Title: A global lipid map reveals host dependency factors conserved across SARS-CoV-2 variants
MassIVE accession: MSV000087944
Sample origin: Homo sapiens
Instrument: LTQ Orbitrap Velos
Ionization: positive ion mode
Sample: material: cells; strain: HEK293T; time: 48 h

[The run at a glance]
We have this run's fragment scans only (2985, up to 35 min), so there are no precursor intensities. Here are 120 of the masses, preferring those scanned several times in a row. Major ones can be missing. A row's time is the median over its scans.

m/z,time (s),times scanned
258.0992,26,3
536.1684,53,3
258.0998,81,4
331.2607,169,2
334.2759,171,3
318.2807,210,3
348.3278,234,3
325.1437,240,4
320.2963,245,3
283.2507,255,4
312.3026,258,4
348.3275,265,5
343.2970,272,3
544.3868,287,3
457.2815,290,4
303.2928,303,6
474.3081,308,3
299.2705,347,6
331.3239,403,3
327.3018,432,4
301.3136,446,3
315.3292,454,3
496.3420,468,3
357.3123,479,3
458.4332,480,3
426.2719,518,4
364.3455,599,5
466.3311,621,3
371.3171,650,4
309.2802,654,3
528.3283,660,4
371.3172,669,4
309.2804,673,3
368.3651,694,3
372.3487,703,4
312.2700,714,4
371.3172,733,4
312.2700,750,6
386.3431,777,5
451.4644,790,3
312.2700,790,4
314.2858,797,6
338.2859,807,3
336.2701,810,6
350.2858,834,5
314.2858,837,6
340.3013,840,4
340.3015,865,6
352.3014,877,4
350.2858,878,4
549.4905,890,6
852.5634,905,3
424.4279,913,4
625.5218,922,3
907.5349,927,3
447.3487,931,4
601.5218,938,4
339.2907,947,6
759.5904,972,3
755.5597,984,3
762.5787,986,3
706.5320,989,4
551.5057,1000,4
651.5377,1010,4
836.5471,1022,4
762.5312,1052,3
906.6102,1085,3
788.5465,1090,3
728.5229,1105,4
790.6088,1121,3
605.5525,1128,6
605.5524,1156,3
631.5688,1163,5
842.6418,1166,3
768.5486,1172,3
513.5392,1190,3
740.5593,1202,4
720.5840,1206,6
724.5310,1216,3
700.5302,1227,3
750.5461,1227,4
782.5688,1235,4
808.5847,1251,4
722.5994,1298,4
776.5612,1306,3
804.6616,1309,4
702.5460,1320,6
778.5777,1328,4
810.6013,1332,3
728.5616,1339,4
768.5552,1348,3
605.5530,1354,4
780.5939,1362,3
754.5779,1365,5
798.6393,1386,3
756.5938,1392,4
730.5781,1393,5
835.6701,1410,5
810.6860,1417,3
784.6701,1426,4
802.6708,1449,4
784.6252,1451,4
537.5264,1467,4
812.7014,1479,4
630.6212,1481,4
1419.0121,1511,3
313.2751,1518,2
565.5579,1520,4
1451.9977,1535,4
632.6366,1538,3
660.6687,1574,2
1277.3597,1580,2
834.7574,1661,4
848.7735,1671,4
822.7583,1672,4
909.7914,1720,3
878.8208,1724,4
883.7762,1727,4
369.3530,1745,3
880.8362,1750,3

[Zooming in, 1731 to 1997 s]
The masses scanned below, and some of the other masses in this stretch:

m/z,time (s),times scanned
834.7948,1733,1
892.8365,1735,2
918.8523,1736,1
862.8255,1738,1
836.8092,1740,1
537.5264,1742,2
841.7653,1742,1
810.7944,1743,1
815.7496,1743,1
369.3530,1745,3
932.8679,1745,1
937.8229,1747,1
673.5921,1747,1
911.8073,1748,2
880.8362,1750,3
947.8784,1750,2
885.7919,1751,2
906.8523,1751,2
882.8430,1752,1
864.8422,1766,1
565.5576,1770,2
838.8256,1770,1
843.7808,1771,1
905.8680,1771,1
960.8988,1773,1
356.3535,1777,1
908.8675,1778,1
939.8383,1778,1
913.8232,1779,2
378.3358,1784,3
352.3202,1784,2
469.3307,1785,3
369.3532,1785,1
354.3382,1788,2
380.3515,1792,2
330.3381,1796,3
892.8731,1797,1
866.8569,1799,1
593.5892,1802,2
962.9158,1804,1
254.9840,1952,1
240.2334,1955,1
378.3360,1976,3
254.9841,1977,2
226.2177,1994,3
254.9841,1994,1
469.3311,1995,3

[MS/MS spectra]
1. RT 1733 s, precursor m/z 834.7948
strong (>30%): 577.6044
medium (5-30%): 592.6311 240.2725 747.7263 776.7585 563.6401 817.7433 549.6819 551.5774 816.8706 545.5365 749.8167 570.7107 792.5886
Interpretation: Tentative composition C53H104NO5+.

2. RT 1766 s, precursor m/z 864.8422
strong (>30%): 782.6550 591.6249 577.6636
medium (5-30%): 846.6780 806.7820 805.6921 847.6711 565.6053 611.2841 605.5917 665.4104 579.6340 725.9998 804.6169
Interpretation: Tentative composition C55H110NO5+. This scan alone may not settle the call.

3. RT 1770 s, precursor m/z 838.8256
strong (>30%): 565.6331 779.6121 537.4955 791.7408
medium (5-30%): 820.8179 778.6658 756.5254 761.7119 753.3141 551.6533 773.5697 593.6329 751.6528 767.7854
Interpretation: Tentative composition C53H108NO5+.

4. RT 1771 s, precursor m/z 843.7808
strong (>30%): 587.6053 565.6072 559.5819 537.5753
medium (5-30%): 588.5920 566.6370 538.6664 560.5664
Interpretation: Tentative composition C53H104NaO5+. Another ion of the same compound would help confirm this.

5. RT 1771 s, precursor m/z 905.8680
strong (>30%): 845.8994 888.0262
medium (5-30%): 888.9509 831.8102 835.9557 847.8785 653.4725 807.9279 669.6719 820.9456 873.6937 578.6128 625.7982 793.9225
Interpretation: Tentative composition C57H113N2O5+. Another ion of the same compound would help confirm this.

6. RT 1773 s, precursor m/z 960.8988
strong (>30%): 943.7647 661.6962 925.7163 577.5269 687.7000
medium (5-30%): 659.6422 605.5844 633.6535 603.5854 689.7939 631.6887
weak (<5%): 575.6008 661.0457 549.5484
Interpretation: Tentative composition C61H118NO6+.

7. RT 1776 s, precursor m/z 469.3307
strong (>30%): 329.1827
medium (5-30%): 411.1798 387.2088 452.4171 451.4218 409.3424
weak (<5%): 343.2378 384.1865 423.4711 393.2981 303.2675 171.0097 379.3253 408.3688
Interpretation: Tentative composition C28H46NaO4+. This scan alone may not settle the call. Some main peaks are unassigned, so the spectrum may be mixed.

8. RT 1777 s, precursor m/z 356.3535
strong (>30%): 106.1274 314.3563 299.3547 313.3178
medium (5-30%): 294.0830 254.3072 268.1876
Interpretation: Tentative composition C22H46NO2+. Some main peaks are unassigned, so the spectrum may be mixed.

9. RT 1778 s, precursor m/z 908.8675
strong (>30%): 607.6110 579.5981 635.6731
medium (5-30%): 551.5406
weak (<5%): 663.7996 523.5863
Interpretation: Ion formula C57H114NO6+; adduct and structure open.

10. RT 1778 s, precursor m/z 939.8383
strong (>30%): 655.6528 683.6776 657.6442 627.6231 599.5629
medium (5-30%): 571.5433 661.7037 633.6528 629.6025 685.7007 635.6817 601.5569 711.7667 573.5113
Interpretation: Tentative composition C59H112NaO6+. This scan alone may not settle the call.

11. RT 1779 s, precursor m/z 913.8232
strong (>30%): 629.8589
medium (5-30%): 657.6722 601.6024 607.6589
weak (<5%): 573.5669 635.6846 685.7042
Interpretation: Ion formula C57H110NaO6+; adduct and structure open. This scan alone may not settle the call. Some main peaks are unassigned, so the spectrum may be mixed.

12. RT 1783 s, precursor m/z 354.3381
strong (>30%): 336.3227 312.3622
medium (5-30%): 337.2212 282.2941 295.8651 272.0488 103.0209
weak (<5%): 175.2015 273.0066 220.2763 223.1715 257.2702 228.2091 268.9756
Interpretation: Tentative composition C22H44NO2+.

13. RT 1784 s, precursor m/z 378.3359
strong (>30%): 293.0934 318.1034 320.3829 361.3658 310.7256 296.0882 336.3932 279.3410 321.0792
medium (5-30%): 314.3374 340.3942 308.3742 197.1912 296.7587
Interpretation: Ion formula C22H45NNaO2+; adduct and structure open. Another ion of the same compound would help confirm this. Some main peaks are unassigned, so the spectrum may be mixed.

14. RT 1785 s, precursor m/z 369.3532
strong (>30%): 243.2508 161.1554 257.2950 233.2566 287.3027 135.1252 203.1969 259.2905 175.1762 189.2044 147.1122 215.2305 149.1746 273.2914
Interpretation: Ion formula C27H45+; adduct and structure open. This scan alone may not settle the call. Some main peaks are unassigned, so the spectrum may be mixed.

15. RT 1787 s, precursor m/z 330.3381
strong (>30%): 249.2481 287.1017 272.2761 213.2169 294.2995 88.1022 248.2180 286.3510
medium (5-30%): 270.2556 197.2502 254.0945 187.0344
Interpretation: Tentative composition C20H44NO2+. Some main peaks are unassigned, so the spectrum may be mixed.

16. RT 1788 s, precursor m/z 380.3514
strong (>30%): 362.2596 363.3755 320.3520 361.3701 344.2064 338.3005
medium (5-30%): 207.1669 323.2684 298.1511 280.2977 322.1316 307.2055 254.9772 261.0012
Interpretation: Ion formula C22H47NNaO2+; adduct and structure open. Another ion of the same compound would help confirm this. Some main peaks are unassigned, so the spectrum may be mixed.

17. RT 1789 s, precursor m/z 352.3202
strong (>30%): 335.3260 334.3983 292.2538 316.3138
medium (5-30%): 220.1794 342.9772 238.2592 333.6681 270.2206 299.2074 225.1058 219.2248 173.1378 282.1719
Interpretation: Tentative composition C20H43NNaO2+. Another ion of the same compound would help confirm this. Some main peaks are unassigned, so the spectrum may be mixed.

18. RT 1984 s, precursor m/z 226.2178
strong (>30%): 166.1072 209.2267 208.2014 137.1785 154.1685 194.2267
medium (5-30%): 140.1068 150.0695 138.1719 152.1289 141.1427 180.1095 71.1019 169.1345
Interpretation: Tentative composition C14H28NO+. This scan alone may not settle the call. Some main peaks are unassigned, so the spectrum may be mixed.

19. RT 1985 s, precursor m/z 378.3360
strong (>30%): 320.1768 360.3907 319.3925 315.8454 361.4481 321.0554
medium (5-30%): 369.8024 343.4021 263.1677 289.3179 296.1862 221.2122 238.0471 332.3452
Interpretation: Ion formula C22H45NNaO2+; adduct and structure open. Another ion of the same compound would help confirm this. Some main peaks are unassigned, so the spectrum may be mixed.

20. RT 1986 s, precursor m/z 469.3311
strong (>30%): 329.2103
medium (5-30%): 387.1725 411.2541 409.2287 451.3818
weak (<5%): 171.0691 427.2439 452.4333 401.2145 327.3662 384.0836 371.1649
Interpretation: Tentative composition C28H46NaO4+. This scan alone may not settle the call. Estimated probability 0.84.
Fragment ions:
  329.2103: C19H30NaO3+

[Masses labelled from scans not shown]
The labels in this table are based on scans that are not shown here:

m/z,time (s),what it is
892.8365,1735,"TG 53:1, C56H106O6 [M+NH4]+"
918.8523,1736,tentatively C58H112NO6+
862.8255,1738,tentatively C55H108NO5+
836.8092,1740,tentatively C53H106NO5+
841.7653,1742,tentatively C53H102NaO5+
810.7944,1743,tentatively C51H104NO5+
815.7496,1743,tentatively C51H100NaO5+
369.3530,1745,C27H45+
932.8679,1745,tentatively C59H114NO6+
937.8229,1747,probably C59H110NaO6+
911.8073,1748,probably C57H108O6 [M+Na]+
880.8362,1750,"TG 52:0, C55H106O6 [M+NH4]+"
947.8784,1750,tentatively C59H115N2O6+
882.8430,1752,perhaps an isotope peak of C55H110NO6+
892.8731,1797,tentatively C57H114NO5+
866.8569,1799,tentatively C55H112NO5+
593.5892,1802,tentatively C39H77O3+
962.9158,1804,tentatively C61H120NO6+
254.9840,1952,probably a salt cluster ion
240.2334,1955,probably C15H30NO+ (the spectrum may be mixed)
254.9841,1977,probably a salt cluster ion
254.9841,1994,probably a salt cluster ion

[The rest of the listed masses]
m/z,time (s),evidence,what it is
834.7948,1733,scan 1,tentatively C53H104NO5+
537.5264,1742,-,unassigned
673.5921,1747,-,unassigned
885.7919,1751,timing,probably [M+Na]+ of the molecule that gives 880.8362 (TG 52:0)
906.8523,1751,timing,probably [M+NH4]+ of the molecule that gives 911.8073 (C57H108O6)
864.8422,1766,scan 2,tentatively C55H110NO5+
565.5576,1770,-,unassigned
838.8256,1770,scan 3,tentatively C53H108NO5+
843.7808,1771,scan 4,tentatively C53H104NaO5+
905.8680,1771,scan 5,tentatively C57H113N2O5+
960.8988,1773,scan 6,tentatively C61H118NO6+
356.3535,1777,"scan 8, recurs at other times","tentatively C22H46NO2+ (the spectrum may be mixed) (perhaps background, or a peak's tail)"
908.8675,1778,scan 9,probably C57H114NO6+
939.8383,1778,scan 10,tentatively C59H112NaO6+
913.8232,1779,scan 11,probably C57H110NaO6+ (the spectrum may be mixed)
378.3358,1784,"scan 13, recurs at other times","probably C22H45NNaO2+ (the spectrum may be mixed) (perhaps background, or a peak's tail)"
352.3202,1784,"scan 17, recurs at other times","tentatively C20H43NNaO2+ (the spectrum may be mixed) (perhaps background, or a peak's tail)"
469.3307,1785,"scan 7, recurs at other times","tentatively C28H46NaO4+ (the spectrum may be mixed) (perhaps background, or a peak's tail)"
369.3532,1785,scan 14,probably C27H45+ (the spectrum may be mixed)
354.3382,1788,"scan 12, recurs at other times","tentatively C22H44NO2+ (perhaps background, or a peak's tail)"
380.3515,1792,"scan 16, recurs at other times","probably C22H47NNaO2+ (the spectrum may be mixed) (perhaps background, or a peak's tail)"
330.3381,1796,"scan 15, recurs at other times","tentatively C20H44NO2+ (the spectrum may be mixed) (perhaps background, or a peak's tail)"
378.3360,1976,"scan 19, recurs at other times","probably C22H45NNaO2+ (the spectrum may be mixed) (perhaps background, or a peak's tail)"
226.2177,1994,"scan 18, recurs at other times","tentatively C14H28NO+ (the spectrum may be mixed) (perhaps background, or a peak's tail)"
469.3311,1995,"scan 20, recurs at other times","tentatively C28H46NaO4+ (perhaps background, or a peak's tail)"

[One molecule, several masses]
- At 1748 s, 2 masses probably come from one molecule, C57H108O6: 911.8073 [M+Na]+ and 906.8523 [M+NH4]+.
- At 1750 s, 2 masses probably come from one molecule, TG 52:0 (C55H106O6): 880.8362 [M+NH4]+ and 885.7919 [M+Na]+.